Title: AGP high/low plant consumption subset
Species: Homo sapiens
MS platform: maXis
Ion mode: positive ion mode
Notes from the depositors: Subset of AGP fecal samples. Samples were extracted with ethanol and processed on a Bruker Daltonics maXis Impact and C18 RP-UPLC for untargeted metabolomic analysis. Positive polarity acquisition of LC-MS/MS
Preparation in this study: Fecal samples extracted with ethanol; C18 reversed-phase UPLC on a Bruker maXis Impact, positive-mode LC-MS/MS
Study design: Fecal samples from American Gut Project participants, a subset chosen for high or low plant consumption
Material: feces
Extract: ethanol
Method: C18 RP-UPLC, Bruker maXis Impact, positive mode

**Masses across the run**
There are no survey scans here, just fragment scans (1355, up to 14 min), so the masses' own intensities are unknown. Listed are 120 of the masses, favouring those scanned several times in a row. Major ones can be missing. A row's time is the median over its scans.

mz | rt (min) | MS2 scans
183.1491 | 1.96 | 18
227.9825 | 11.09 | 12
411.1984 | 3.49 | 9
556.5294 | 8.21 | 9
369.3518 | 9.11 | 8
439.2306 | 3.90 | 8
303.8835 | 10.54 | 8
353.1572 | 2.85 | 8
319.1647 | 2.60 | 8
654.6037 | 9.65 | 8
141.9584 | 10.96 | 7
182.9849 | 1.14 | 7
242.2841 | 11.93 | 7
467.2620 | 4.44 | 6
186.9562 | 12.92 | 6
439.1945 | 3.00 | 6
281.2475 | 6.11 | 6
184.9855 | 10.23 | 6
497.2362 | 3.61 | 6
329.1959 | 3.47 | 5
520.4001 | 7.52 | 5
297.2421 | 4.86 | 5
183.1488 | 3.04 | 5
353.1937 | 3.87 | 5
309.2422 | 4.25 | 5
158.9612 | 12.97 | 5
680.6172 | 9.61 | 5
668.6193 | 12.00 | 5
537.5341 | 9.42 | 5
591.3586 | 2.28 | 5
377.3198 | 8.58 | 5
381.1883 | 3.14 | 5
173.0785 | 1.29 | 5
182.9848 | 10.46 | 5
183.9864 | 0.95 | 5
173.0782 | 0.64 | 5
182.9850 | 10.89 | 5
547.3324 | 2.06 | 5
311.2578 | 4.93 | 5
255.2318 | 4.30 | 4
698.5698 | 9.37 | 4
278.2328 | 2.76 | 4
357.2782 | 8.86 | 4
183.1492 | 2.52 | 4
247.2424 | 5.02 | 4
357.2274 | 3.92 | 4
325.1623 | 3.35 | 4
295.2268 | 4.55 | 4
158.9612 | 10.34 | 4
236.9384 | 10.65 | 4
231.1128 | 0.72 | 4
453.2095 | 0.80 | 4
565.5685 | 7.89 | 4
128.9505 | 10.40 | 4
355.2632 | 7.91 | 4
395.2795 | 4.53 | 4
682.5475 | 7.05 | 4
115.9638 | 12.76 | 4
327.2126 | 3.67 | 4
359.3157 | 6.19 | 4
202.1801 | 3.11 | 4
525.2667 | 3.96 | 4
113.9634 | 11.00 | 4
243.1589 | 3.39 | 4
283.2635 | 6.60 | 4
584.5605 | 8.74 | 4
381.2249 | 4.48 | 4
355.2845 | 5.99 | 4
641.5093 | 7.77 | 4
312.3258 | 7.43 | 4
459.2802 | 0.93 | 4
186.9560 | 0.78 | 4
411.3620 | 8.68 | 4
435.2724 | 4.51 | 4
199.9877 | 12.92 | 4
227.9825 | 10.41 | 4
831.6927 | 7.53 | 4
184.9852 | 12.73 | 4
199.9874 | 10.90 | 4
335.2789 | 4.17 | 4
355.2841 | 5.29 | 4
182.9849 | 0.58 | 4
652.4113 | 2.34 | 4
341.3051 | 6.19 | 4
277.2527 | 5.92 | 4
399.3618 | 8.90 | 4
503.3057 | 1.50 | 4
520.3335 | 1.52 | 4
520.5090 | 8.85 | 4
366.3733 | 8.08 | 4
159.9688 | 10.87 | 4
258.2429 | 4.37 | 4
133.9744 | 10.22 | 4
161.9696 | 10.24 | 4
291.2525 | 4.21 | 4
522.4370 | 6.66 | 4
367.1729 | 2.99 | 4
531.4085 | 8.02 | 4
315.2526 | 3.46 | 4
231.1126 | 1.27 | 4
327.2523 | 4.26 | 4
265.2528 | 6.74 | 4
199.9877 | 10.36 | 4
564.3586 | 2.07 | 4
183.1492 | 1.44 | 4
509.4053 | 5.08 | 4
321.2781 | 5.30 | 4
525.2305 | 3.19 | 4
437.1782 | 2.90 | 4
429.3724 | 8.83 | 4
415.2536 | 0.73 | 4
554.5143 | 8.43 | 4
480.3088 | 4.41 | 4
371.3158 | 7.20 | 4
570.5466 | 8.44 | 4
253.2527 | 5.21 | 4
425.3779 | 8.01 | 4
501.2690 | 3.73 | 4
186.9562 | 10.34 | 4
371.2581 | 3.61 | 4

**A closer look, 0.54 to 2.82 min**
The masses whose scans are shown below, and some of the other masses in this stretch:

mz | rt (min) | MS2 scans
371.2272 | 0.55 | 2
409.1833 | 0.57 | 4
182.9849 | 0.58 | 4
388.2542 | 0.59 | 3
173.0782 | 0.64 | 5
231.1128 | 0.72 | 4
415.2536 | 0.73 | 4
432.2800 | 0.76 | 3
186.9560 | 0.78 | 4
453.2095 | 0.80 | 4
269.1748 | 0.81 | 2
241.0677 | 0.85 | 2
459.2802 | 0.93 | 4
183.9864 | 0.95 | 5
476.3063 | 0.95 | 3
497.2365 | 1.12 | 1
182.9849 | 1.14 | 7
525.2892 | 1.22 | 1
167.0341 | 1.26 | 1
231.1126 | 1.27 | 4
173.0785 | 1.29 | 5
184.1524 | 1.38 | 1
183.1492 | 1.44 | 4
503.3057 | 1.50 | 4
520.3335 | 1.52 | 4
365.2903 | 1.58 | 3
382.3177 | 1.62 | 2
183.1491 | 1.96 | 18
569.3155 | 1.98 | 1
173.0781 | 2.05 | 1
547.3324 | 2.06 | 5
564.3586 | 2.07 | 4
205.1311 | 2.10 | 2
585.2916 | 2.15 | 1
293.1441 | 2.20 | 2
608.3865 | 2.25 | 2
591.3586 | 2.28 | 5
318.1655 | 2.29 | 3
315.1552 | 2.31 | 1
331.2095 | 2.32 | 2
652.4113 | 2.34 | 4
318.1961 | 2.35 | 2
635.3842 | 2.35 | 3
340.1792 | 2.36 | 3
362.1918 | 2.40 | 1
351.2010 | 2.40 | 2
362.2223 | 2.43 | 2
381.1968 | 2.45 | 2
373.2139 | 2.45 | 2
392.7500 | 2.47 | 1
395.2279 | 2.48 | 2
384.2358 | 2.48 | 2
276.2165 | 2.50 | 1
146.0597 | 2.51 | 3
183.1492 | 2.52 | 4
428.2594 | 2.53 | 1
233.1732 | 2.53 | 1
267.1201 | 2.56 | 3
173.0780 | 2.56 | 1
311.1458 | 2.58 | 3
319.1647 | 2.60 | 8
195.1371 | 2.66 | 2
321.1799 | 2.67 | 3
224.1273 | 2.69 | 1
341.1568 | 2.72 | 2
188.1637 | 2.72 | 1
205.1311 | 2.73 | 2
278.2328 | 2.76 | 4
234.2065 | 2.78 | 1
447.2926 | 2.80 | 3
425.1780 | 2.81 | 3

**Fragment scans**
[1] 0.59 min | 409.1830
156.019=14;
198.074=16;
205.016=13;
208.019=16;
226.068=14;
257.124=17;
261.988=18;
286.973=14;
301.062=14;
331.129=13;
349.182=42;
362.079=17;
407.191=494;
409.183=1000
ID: Ion formula probably C16H34KO9+. Another ion of the same compound would help confirm this.

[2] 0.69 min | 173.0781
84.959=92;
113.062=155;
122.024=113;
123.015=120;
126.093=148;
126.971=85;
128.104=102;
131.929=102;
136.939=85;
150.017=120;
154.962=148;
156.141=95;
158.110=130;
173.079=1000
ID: Ion formula probably C6H14NaO4+. This spectrum alone may not be enough to confirm it.

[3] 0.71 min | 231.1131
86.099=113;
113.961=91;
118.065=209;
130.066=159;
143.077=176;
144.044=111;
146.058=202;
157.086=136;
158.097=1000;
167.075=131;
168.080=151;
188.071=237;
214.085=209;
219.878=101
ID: The ion is C13H15N2O2+.

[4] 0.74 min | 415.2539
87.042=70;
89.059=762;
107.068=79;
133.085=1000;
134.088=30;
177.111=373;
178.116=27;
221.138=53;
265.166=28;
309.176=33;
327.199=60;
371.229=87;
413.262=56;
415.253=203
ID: Ion C18H39O10+, likely [M+H]+ of C18H38O10; structure open. Confidence 0.96. Likely class: Organooxygen compounds.
Assigned peaks: 89.059 = C4H9O2+; 133.085 = C6H13O3+; 177.111 = C8H17O4+; 221.138 = C10H21O5+; 327.199 = C14H31O8+ (C4H8O2 lost); 415.253 = C18H39O10+ (precursor)

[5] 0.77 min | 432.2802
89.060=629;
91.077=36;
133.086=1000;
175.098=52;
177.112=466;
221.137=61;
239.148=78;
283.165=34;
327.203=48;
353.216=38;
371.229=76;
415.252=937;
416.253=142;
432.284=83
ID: Comes out with scan 4, and the two masses fit one molecule, C18H38O10, as [M+H]+ there and [M+NH4]+ here. [M+NH4]+ of C18H38O10: Nonaethylene glycol, OCCOCCOCCOCCOCCOCCOCCOCCOCCO, or an isomer much like it. Confidence 0.91. Likely class: Organooxygen compounds.
Assigned peaks: 89.060 = C4H9O2+; 133.086 = C6H13O3+; 177.112 = C8H17O4+; 239.148 = C10H23O6+; 415.252 = C18H39O10+ (NH3 lost); 432.284 = C18H42NO10+ (precursor)
Candidates for C18H38O10 [M+NH4]+, with the chance of each: Nonaethylene glycol, OCCOCCOCCOCCOCCOCCOCCOCCOCCO: 43%; none of these: 57%

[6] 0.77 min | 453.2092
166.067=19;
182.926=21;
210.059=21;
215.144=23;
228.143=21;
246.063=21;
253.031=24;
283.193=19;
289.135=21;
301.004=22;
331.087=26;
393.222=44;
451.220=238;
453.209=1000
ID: Elutes with scan 5, and the two masses fit one molecule, C18H38O10, as [M+NH4]+ there and [M+K]+ here. That would make the ion C18H38KO10+.

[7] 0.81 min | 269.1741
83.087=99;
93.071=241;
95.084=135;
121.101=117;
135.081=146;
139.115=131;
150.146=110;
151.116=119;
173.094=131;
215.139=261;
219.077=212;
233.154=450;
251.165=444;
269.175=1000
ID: The ion is C15H25O4+.

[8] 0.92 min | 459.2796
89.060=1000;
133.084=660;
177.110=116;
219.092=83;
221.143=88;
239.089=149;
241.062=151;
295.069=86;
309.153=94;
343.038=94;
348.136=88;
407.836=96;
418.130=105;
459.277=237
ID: Likely decaethylene glycol, OCCOCCOCCOCCOCCOCCOCCOCCOCCOCCO (C20H42O11, [M+H]+).

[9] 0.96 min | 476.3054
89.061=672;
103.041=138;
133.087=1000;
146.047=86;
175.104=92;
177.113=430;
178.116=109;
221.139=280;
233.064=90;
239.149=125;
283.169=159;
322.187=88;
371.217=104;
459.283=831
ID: Appears at about the same time as scan 8, and together they fit one molecule, C20H42O11, as [M+H]+ there and [M+NH4]+ here. So this ion is probably C20H46NO11+.

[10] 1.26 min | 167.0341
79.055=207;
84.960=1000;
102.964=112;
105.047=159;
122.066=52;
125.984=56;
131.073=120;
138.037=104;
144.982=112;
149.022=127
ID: Ion formula probably C8H7O4+. Much of the strong signal is not assigned to this ion.

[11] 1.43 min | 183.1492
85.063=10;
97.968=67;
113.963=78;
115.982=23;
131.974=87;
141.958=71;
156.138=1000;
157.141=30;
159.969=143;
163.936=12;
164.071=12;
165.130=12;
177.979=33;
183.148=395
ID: Ion C10H19N2O+, likely [M+H]+ of C10H18N2O; structure open. Confidence 0.92.
Assigned peaks: 156.138 = C9H18NO+ (HCN lost); 183.148 = C10H19N2O+ (precursor)

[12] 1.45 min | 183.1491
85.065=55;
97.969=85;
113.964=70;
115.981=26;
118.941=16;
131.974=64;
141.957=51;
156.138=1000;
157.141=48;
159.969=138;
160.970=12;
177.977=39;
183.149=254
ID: Ion C10H19N2O+, likely [M+H]+ of C10H18N2O; structure open. Confidence 0.92.
Assigned peaks: 85.065 = C5H9O+ (C5H10N2 lost); 156.138 = C9H18NO+ (HCN lost); 183.149 = C10H19N2O+ (precursor)

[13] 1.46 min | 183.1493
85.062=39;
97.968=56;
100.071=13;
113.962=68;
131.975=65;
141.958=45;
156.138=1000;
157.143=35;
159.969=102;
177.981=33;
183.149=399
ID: Ion C10H19N2O+, likely [M+H]+ of C10H18N2O; structure open. Confidence 0.92.
Assigned peaks: 156.138 = C9H18NO+ (HCN lost); 183.149 = C10H19N2O+ (precursor)

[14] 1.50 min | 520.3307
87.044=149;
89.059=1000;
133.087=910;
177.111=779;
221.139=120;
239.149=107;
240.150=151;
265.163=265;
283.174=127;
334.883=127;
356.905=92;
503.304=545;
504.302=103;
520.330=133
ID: Likely undecaethylene glycol, OCCOCCOCCOCCOCCOCCOCCOCCOCCOCCOCCO (C22H46O12, [M+NH4]+). Confidence 0.83. Likely class: Organooxygen compounds.
Assigned peaks: 87.044 = C4H7O2+; 89.059 = C4H9O2+ (*CCOCCO); 133.087 = C6H13O3+ (*CCOCCOCCO); 177.111 = C8H17O4+ (*CCOCCOCCOCCO); 239.149 = C10H23O6+ (*OCCOCCOCCOCCOCCO); 240.150 = C17H20O+•; 283.174 = C12H27O7+ (*OCCOCCOCCOCCOCCOCCO); 503.304 = C22H47O12+ (NH3 lost); 504.302 = C21H46NO12+ (CH4 lost); 520.330 = C22H50NO12+ (precursor)
Candidates for C22H46O12 [M+NH4]+, with the chance of each: undecaethylene glycol, OCCOCCOCCOCCOCCOCCOCCOCCOCCOCCOCCO: 83%; none of these: 17%

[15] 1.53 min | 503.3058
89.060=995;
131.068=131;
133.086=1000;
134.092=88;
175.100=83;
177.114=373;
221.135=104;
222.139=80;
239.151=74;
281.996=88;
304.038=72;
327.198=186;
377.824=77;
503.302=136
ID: Appears at about the same time as scan 14, and together they fit one molecule, C22H46O12, as [M+NH4]+ there and [M+H]+ here. So this ion is probably C22H47O12+.
Assigned peaks: 89.060 = C4H9O2+; 133.086 = C6H13O3+; 503.302 = C22H47O12+ (precursor)

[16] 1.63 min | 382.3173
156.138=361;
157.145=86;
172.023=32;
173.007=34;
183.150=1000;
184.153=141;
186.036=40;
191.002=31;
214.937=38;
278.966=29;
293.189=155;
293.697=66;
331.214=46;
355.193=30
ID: Ion formula probably C20H40N5O2+. Another ion of the same compound would help confirm this. Confidence 0.81.
Assigned peaks: 156.138 = C9H18NO+; 157.145 = C7H17N4+; 183.150 = C10H19N2O+

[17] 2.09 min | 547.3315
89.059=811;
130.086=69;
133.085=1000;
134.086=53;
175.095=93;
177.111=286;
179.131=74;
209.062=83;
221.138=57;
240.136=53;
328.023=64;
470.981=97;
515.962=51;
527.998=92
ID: Likely dodecaethylene glycol, OCCOCCOCCOCCOCCOCCOCCOCCOCCOCCOCCOCCO (C24H50O13, [M+H]+). Confidence 0.83. Likely class: Organooxygen compounds.
Assigned peaks: 89.059 = C4H9O2+ (*CCOCCO); 133.085 = C6H13O3+ (*CCOCCOCCO); 175.095 = C8H15O4+; 177.111 = C8H17O4+ (*CCOCCOCCOCCO); 221.138 = C10H21O5+ (*CCOCCOCCOCCOCCO)
Candidates for C24H50O13 [M+H]+, with the chance of each: dodecaethylene glycol, OCCOCCOCCOCCOCCOCCOCCOCCOCCOCCOCCOCCO: 83%; OCCOCCOCCOCCOCCOCCCCOCCOCCOCCOCCOCCOO: 5%; none of these: 12%

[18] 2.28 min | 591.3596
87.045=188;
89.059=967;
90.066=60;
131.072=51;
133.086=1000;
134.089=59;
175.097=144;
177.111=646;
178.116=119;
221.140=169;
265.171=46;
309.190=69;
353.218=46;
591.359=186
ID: Tentative: HO-PEG13-OH (C26H54O14, [M+H]+), OCCOCCOCCOCCOCCOCCOCCOCCOCCOCCOCCOCCOCCO, or a close isomer.
Assigned peaks: 87.045 = C4H7O2+; 89.059 = C4H9O2+; 133.086 = C6H13O3+; 175.097 = C8H15O4+; 177.111 = C8H17O4+; 591.359 = C26H55O14+ (precursor)

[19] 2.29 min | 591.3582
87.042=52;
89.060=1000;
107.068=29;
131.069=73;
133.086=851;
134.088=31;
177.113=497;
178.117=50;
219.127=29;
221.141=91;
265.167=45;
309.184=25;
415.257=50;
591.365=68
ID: [M+H]+ of C26H54O14: HO-PEG13-OH, OCCOCCOCCOCCOCCOCCOCCOCCOCCOCCOCCOCCOCCO. Confidence 0.93. Likely class: Organooxygen compounds.
Assigned peaks: 89.060 = C4H9O2+ (*CCOCCO); 133.086 = C6H13O3+ (*CCOCCOCCO); 177.113 = C8H17O4+ (*CCOCCOCCOCCO)
Candidates for C26H54O14 [M+H]+, with the chance of each: HO-PEG13-OH, OCCOCCOCCOCCOCCOCCOCCOCCOCCOCCOCCOCCOCCO: 93%; none of these: 7%

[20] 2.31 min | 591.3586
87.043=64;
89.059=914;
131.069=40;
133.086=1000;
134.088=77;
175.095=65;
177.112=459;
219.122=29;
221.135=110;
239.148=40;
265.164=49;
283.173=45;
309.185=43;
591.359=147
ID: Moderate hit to HO-PEG13-OH, OCCOCCOCCOCCOCCOCCOCCOCCOCCOCCOCCOCCOCCO; C26H54O14 as [M+H]+. The formula is firmer than the structure.
Assigned peaks: 89.059 = C4H9O2+; 131.069 = C6H11O3+; 133.086 = C6H13O3+; 177.112 = C8H17O4+; 265.164 = C12H25O6+; 591.359 = C26H55O14+ (precursor)

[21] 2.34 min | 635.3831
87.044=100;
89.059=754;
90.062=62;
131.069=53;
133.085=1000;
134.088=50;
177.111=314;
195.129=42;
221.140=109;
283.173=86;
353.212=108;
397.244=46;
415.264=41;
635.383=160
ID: [M+H]+ of C28H58O15; best candidate, uncertain: HO-PEG14-OH, OCCOCCOCCOCCOCCOCCOCCOCCOCCOCCOCCOCCOCCOCCO. Confidence 0.65.
Assigned peaks: 87.044 = C4H7O2+; 89.059 = C4H9O2+; 133.085 = C6H13O3+; 177.111 = C8H17O4+; 283.173 = C12H27O7+; 397.244 = C18H37O9+; 635.383 = C28H59O15+ (precursor)
Candidates for C28H58O15 [M+H]+, with the chance of each: HO-PEG14-OH, OCCOCCOCCOCCOCCOCCOCCOCCOCCOCCOCCOCCOCCOCCO: 65%; none of these: 35%

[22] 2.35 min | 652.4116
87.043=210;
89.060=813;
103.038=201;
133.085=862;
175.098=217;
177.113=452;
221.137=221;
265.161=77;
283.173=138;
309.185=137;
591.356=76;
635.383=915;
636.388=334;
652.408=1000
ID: Appears at about the same time as scan 21, and together they fit one molecule, C28H58O15, as [M+H]+ there and [M+NH4]+ here. The ion is then C28H62NO15+.
Assigned peaks: 89.060 = C4H9O2+; 133.085 = C6H13O3+; 175.098 = C11H13NO+•; 177.113 = C8H17O4+; 221.137 = C10H21O5+; 283.173 = C12H27O7+; 309.185 = C21H25O2+; 591.356 = C26H55O14+ (C2H7NO lost); 635.383 = C28H59O15+ (NH3 lost); 652.408 = C28H62NO15+ (precursor)

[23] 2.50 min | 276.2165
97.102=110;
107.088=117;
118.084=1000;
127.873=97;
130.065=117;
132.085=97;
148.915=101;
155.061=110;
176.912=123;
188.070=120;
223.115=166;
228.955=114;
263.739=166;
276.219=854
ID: By mass alone: 97.102 C7H13+.

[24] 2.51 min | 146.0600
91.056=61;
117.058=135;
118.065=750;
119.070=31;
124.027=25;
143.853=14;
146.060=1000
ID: The ion is C9H8NO+. Confidence 1.00.
Assigned peaks: 117.058 = C8H7N+•; 118.065 = C8H8N+ (CO lost); 146.060 = C9H8NO+ (precursor)

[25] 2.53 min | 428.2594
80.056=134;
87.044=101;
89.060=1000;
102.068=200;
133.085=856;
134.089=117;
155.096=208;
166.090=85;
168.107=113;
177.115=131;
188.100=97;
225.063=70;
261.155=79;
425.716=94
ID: By mass alone: 89.060 C4H9O2+, 87.044 C4H7O2+. Possible markers: 89.060 (polyethylene glycol unit).

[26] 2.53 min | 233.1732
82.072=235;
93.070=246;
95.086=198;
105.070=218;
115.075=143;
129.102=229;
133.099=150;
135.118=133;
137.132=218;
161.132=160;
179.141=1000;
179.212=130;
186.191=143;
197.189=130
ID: Precursor loses 3 H2O to 179.141. By mass alone: 115.075 C6H11O2+.

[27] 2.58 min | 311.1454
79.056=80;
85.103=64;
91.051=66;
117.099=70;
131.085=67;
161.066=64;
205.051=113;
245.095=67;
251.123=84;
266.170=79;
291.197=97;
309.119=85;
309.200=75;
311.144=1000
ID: Precursor loses C2H4O2 to 251.123. By mass alone: 131.085 C10H11+.

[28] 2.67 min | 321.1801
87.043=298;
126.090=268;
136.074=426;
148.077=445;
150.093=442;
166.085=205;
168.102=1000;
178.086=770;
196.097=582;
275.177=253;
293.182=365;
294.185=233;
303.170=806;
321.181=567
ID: The ion is C17H25N2O4+. This scan alone may not settle the call.

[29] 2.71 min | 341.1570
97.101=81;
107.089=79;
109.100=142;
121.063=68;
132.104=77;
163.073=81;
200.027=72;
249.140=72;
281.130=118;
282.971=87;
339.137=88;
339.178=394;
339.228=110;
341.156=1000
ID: By mass alone: 109.100 C8H13+, 97.101 C7H13+.

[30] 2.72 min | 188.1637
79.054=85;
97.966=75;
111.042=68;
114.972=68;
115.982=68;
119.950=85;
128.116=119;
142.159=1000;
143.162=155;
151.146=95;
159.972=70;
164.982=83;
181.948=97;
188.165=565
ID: Candidate ion formulas, none certain: C10H22NO2+ 0.10. Precursor loses CH2O2 to 142.159. By mass alone: 142.159 C9H20N+.

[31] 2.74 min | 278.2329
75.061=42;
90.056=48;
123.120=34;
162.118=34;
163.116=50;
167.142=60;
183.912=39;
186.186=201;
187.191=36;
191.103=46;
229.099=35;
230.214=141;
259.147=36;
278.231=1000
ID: No annotation.

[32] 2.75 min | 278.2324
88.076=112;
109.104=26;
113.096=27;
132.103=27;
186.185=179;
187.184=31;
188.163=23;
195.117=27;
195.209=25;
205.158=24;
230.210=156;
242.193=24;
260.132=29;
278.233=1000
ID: Ion formula probably C14H32NO4+. Confidence 0.60.
Assigned peaks: 88.076 = C4H10NO+; 113.096 = C7H13O+; 186.185 = C11H24NO+ (C3H8O3 lost); 188.163 = C10H22NO2+ (C4H10O2 lost); 230.210 = C13H28NO2+ (CH4O2 lost); 278.233 = C14H32NO4+ (precursor)

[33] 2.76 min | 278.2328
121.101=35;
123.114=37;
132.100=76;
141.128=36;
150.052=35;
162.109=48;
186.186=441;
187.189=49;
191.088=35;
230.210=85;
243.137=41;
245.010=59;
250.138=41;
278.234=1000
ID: Unknown.

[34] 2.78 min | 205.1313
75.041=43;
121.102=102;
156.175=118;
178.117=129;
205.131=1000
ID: The ion is C10H18N2NaO+. This scan alone may not settle the call.

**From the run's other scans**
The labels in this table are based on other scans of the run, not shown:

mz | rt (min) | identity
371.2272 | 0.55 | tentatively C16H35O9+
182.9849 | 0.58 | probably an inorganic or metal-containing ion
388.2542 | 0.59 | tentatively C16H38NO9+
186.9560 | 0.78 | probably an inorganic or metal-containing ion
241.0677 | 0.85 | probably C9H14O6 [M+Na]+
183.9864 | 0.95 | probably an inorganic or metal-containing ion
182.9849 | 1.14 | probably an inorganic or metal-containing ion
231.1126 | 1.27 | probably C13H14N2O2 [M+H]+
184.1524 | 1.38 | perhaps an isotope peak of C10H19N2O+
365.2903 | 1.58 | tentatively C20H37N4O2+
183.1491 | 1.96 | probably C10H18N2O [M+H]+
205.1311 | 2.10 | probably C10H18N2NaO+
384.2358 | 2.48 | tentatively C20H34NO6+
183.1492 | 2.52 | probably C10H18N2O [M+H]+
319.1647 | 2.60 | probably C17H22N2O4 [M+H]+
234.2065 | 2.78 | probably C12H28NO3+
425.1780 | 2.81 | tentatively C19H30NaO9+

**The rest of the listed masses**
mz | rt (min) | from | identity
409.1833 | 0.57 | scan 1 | tentatively C16H34KO9+
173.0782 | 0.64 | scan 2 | tentatively C6H14NaO4+
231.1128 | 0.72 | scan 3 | probably C13H15N2O2+
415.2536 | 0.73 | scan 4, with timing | probably [M+H]+ of the molecule that gives 432.2800 (Nonaethylene glycol or an isomer), usually a lab contaminant
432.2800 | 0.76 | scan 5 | Nonaethylene glycol or an isomer, C18H38O10 [M+NH4]+, usually a lab contaminant
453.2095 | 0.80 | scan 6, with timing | probably [M+K]+ of the molecule that gives 432.2800 (Nonaethylene glycol or an isomer), usually a lab contaminant
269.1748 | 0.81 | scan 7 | probably C15H25O4+
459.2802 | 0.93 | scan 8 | likely decaethylene glycol, C20H42O11 [M+H]+, usually a lab contaminant
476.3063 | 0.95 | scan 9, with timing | probably [M+NH4]+ of the molecule that gives 459.2802 (likely decaethylene glycol), usually a lab contaminant
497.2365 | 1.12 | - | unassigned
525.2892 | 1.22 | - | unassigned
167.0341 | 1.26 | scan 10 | tentatively C8H7O4+ (the spectrum may be mixed)
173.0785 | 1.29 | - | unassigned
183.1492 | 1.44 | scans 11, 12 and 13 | probably C10H18N2O [M+H]+
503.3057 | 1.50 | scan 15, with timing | probably [M+H]+ of the molecule that gives 520.3335 (likely undecaethylene glycol), usually a lab contaminant
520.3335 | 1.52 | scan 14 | likely undecaethylene glycol, C22H46O12 [M+NH4]+, usually a lab contaminant
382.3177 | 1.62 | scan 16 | tentatively C20H40N5O2+
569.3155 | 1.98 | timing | probably [M+Na]+ of the molecule that gives 547.3324 (likely dodecaethylene glycol), usually a lab contaminant
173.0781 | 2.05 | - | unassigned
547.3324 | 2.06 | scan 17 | likely dodecaethylene glycol, C24H50O13 [M+H]+, usually a lab contaminant
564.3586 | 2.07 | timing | probably [M+NH4]+ of the molecule that gives 547.3324 (likely dodecaethylene glycol), usually a lab contaminant
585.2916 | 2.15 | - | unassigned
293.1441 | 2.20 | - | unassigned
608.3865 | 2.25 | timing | probably [M+NH4]+ of the molecule that gives 591.3586 (HO-PEG13-OH), usually a lab contaminant
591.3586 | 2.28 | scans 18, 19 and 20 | HO-PEG13-OH, C26H54O14 [M+H]+, usually a lab contaminant
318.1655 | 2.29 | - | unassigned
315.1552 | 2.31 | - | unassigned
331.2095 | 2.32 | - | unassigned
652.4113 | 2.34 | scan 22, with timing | probably [M+NH4]+ of the molecule that gives 635.3842 (tentatively HO-PEG14-OH), usually a lab contaminant
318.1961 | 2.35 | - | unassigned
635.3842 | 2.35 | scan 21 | tentatively HO-PEG14-OH, C28H58O15 [M+H]+, usually a lab contaminant
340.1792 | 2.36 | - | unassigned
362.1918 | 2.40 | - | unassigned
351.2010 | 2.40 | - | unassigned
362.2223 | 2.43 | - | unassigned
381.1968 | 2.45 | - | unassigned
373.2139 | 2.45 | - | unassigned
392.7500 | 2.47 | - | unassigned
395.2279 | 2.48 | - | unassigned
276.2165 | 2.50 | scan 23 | unassigned
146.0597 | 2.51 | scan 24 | C9H8NO+
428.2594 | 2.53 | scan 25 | unassigned
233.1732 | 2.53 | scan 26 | unassigned
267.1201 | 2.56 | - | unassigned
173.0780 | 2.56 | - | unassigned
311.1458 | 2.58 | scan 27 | unassigned
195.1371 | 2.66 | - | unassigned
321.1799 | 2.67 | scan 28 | probably C17H25N2O4+
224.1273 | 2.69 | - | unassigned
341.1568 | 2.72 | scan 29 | unassigned
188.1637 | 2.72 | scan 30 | unassigned
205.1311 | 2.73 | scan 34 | probably C10H18N2NaO+
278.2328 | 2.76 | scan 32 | tentatively C14H32NO4+
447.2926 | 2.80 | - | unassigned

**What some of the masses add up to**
- At 0.76 min, 3 masses probably come from one molecule, Nonaethylene glycol or an isomer (C18H38O10), usually a lab contaminant: 432.2800 [M+NH4]+, 415.2536 [M+H]+ and 453.2095 [M+K]+.
- At 0.93 min, 2 masses probably come from one molecule, likely decaethylene glycol (C20H42O11), usually a lab contaminant: 459.2802 [M+H]+ and 476.3063 [M+NH4]+.
- At 1.52 min, 2 masses probably come from one molecule, likely undecaethylene glycol (C22H46O12), usually a lab contaminant: 520.3335 [M+NH4]+ and 503.3057 [M+H]+.
- At 2.06 min, 3 masses probably come from one molecule, likely dodecaethylene glycol (C24H50O13), usually a lab contaminant: 547.3324 [M+H]+, 569.3155 [M+Na]+ and 564.3586 [M+NH4]+.
- At 2.28 min, 2 masses probably come from one molecule, HO-PEG13-OH (C26H54O14), usually a lab contaminant: 591.3586 [M+H]+ and 608.3865 [M+NH4]+.
- At 2.35 min, 2 masses probably come from one molecule, tentatively HO-PEG14-OH (C28H58O15), usually a lab contaminant: 635.3842 [M+H]+ and 652.4113 [M+NH4]+.